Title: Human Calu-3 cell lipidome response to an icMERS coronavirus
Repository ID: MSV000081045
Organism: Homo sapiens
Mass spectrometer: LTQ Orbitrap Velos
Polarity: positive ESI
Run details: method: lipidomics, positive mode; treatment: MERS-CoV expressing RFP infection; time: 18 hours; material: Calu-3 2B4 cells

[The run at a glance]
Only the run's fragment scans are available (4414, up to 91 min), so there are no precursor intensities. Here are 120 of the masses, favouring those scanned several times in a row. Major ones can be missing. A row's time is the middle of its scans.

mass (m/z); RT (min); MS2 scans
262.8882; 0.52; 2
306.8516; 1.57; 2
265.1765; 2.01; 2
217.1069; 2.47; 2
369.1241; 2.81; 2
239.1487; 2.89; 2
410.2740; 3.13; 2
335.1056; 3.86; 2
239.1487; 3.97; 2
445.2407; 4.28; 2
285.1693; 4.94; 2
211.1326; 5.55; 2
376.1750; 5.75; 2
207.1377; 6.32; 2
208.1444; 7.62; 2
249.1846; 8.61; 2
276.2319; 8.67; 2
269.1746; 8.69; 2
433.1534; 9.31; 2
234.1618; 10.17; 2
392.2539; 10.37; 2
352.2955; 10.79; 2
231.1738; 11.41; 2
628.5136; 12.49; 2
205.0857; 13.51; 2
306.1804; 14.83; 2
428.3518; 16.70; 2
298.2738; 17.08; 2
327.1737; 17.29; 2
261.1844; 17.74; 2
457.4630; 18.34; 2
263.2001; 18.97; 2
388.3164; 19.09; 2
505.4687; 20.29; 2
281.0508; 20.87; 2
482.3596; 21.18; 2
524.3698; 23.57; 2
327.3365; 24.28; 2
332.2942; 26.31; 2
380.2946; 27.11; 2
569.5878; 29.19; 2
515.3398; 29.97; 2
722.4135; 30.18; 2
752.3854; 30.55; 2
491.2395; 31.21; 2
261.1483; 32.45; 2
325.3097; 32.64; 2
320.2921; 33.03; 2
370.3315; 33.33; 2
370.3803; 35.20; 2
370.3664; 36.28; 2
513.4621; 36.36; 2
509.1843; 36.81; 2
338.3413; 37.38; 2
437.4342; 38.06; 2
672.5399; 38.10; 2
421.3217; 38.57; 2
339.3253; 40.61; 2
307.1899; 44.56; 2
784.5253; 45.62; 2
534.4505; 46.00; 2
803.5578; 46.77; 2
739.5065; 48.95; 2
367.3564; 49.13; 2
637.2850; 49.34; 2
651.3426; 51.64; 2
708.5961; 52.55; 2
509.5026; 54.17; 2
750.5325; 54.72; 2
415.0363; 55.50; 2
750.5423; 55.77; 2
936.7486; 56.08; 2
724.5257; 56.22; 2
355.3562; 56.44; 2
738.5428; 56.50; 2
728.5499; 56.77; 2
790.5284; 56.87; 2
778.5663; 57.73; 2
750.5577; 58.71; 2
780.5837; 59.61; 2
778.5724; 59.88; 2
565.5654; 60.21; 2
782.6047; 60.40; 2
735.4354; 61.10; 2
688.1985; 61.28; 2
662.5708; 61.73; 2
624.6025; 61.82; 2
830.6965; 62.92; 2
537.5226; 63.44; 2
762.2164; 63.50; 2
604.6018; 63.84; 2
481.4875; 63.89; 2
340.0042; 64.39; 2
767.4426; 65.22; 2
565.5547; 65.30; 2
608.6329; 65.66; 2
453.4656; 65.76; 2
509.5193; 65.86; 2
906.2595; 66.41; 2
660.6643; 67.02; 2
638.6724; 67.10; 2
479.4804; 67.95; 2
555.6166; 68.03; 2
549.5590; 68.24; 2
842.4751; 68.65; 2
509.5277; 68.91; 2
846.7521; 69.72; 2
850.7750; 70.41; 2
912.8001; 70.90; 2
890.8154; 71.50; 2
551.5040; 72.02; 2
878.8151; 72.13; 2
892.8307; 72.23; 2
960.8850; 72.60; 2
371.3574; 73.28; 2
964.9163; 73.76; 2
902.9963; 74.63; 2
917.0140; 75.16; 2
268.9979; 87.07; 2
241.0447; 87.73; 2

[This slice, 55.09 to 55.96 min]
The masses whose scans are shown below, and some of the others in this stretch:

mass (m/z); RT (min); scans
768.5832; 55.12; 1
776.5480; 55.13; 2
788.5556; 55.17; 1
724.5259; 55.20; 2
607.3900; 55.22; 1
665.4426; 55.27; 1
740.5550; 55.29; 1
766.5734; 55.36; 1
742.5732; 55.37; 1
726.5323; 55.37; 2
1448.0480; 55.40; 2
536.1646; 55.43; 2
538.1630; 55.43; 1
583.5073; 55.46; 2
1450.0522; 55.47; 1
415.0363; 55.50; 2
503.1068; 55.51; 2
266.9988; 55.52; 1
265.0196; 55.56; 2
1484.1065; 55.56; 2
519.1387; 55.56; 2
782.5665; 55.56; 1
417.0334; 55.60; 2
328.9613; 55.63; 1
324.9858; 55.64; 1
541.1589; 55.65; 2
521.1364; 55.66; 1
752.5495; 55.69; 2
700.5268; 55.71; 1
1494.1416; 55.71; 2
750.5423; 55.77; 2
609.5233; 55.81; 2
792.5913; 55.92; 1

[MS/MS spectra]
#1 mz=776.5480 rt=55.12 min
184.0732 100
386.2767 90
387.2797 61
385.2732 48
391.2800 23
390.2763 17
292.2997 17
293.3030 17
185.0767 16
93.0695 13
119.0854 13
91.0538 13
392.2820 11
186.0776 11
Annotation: Ion formula probably C45H77NO7P+. What was isolated is the M+2 isotope of that ion. (p = 0.51)

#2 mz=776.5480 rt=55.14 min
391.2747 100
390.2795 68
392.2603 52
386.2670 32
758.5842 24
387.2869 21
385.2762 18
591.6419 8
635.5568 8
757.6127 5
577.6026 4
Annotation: Ion formula probably C45H77NO7P+. What was isolated is the M+2 isotope of that ion. (p = 0.55)

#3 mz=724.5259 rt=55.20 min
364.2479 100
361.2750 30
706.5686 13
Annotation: Ion formula C41H75NO7P+; adduct and structure open. (p = 0.98). Class: Glycerophospholipids. This scan alone may not settle the call.
Assigned peaks:
m/z 361.2750 C23H37O3+
m/z 364.2479 C21H34NO4+

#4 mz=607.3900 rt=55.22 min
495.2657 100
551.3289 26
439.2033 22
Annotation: Likely formula C38H55O4P ([M+H]+, ion C38H56O4P+). (p = 0.88). Class: Organic phosphoric acids and derivatives.
Assigned peaks:
m/z 439.2033 C26H32O4P+
m/z 495.2657 C30H40O4P+
m/z 551.3289 C34H48O4P+ (loss of C4H8)
Possible structures for C38H55O4P [M+H]+ (probability):
CC(C)(C)c1ccc(OP(=O)(Oc2ccc(C(C)(C)C)cc2C(C)(C)C)Oc2ccc(C(C)(C)C)cc2C(C)(C)C)cc1 (in silico) (0.16)
(2-tert-butylphenyl) bis(2,4-ditert-butylphenyl) phosphate, CC(C)(C)c1ccc(OP(=O)(Oc2ccccc2C(C)(C)C)Oc2ccc(C(C)(C)C)cc2C(C)(C)C)c(C(C)(C)C)c1 (0.04)
not listed (0.80)

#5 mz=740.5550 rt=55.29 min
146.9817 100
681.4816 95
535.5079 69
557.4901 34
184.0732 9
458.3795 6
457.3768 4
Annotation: Tentatively the lipid PC O-32:1 (C40H80NO7P, [M+Na]+). (p = 0.55).
Assigned peaks:
m/z 146.9817 C2H5NaO4P+
m/z 457.3768 C25H55NaO3P+
m/z 681.4816 C37H71NaO7P+ (loss of C3H9N)

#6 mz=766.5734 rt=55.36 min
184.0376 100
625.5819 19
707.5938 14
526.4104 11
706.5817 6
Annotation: Tentatively the lipid PC 36:3 (C44H82NO8P, [M+H-H2O]+). This scan alone may not settle the call. (p = 0.65).
Assigned peaks:
m/z 184.0376 C4H11NO5P+

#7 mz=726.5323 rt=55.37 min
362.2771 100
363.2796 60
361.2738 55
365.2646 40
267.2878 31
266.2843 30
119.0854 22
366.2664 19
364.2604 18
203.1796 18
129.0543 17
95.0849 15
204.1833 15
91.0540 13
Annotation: Ion formula probably C41H75NO7P+. What was isolated is the M+2 isotope of that ion. (p = 0.59)

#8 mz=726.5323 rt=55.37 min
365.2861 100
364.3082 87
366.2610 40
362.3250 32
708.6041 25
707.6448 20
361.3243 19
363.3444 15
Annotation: Ion formula probably C41H75NO7P+. What was isolated is the M+2 isotope of that ion.

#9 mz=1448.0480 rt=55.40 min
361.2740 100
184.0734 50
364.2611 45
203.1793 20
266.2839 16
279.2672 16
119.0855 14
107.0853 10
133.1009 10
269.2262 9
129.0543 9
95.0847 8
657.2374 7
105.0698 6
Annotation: Tentatively the lipid PE O-36:5 (C41H74NO7P, [2M+H]+). This ion alone may not settle the call. (p = 0.52).
Assigned peaks:
m/z 95.0847 C7H11+
m/z 105.0698 C8H9+
m/z 107.0853 C8H11+
m/z 119.0855 C9H11+
m/z 129.0543 C6H9O3+
m/z 133.1009 C10H13+
m/z 184.0734 C5H15NO4P+
m/z 203.1793 C15H23+
m/z 266.2839 C18H36N+
m/z 279.2672 C19H35O+
m/z 361.2740 C23H37O3+
m/z 364.2611 C18H39NO4P+

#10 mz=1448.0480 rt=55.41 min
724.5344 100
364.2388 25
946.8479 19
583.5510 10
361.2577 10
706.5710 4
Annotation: Ion formula probably C82H149N2O14P2+. This ion alone may not settle the call. Much of the strong signal is not assigned to this ion.

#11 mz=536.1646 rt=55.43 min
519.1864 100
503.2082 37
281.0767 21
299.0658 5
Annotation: Reads as siloxane background ion. This scan alone may not settle the call. (p = 0.93)

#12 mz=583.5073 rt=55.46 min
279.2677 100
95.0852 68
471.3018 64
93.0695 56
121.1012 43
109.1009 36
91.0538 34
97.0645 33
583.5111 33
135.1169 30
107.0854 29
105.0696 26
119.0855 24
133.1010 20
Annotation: Fragments with one fitting formula: 135.1169 C10H15+, 133.1010 C10H13+, 121.1012 C9H13+, 119.0855 C9H11+, 109.1009 C8H13+, 107.0854 C8H11+, 105.0696 C8H9+, 97.0645 C6H9O+, 95.0852 C7H11+, 93.0695 C7H9+, 91.0538 C7H7+. Often a marker: 91.0538 (benzyl or tropylium); isomers are possible.

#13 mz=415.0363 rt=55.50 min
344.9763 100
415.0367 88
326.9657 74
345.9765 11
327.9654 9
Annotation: Reads as inorganic or metal-containing ion. (p = 0.80)

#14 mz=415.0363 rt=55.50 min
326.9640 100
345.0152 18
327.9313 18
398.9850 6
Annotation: Reads as inorganic or metal-containing ion. (p = 0.65)

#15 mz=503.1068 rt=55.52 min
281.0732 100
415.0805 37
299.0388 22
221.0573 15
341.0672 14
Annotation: Reads as siloxane background ion. This scan alone may not settle the call. (p = 0.93)

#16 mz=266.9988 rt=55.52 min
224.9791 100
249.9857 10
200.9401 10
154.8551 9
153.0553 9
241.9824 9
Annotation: Reads as inorganic or metal-containing ion. (p = 0.65)

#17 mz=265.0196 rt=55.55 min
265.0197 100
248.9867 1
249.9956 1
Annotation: Reads as inorganic or metal-containing ion. This scan alone may not settle the call. (p = 0.78)

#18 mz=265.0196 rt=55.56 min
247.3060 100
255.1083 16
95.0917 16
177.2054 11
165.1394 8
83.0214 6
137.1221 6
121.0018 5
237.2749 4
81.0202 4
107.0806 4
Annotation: Reads as inorganic or metal-containing ion. This scan alone may not settle the call. (p = 0.78)

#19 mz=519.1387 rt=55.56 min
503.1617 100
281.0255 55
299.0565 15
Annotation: Reads as siloxane background ion. This scan alone may not settle the call. (p = 0.93)

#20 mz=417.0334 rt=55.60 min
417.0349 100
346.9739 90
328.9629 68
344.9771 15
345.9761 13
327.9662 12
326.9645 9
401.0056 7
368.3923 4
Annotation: Reads as inorganic or metal-containing ion. (p = 0.80)

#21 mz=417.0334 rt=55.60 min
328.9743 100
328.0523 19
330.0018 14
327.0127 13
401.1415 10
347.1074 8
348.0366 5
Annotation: Reads as inorganic or metal-containing ion. This scan alone may not settle the call. (p = 0.78)

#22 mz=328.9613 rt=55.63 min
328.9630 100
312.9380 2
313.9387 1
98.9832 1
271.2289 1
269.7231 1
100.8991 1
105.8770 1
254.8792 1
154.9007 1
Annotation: Reads as inorganic or metal-containing ion. (p = 0.65)

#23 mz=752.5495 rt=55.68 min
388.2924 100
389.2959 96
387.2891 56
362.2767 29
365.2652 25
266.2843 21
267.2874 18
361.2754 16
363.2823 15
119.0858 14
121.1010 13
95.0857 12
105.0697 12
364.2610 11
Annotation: Fragments with one fitting formula: 121.1010 C9H13+, 119.0858 C9H11+, 105.0697 C8H9+, 95.0857 C7H11+.

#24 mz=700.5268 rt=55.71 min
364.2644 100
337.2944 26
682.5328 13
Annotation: Ion formula C39H75NO7P+; adduct and structure open. (p = 0.97). Class: Glycerophospholipids. This scan alone may not settle the call.
Assigned peaks:
m/z 364.2644 C25H34NO+

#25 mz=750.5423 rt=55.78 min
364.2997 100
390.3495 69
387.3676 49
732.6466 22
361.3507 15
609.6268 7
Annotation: Tentatively the lipid PE 38:4 (C43H78NO8P, [M+H-H2O]+). (p = 0.56).
Assigned peaks:
m/z 364.2997 C26H38N+

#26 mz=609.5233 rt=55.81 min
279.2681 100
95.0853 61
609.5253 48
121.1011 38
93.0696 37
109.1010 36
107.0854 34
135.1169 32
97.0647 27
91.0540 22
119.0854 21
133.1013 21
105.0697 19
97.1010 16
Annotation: Ranked ion formulas (unconfirmed): C41H69O3+ 0.83. If right, neutral C41H68O3, [M+H]+. Assuming C41H69O3+: fragment formulas: 279.2681 C19H35O+, 135.1169 C10H15+, 133.1013 C10H13+, 121.1011 C9H13+, 119.0854 C9H11+, 109.1010 C8H13+, 107.0854 C8H11+, 105.0697 C8H9+, 97.1010 C7H13+, 97.0647 C6H9O+, 95.0853 C7H11+, 93.0696 C7H9+, 91.0540 C7H7+.

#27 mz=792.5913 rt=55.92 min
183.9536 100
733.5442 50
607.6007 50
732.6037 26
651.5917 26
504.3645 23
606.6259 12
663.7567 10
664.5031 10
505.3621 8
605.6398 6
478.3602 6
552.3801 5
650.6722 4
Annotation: Ion formula probably C46H83NO7P+. This scan alone may not settle the call.

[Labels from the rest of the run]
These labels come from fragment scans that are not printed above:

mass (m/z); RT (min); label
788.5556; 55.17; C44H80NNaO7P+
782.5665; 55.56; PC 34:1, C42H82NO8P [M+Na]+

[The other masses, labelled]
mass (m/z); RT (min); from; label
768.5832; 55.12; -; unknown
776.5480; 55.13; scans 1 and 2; perhaps an isotope peak of C45H77NO7P+
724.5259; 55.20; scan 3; probably C41H75NO7P+
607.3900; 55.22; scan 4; probably C38H55O4P [M+H]+
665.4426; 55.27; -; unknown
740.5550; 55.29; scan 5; tentatively PC O-32:1, C40H80NO7P [M+Na]+
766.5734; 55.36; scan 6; tentatively PC 36:3, C44H82NO8P [M+H-H2O]+
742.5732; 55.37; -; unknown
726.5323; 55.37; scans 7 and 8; perhaps an isotope peak of C41H75NO7P+
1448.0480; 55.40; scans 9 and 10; tentatively PE O-36:5, C41H74NO7P [2M+H]+
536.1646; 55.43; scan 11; probably a siloxane background ion
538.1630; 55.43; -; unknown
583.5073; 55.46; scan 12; unknown
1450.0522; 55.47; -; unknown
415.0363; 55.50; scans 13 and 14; probably an inorganic or metal-containing ion
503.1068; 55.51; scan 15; probably a siloxane background ion
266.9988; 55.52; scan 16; probably an inorganic or metal-containing ion
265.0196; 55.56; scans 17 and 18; probably an inorganic or metal-containing ion
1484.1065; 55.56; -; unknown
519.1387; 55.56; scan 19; probably a siloxane background ion
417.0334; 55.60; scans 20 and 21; probably an inorganic or metal-containing ion
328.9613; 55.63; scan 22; probably an inorganic or metal-containing ion
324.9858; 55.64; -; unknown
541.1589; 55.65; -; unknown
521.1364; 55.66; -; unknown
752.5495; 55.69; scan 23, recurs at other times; unknown (perhaps background, or a peak's tail)
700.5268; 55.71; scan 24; probably C39H75NO7P+
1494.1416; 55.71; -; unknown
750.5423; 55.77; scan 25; tentatively PE 38:4, C43H78NO8P [M+H-H2O]+
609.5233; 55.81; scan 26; unknown
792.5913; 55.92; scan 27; tentatively C46H83NO7P+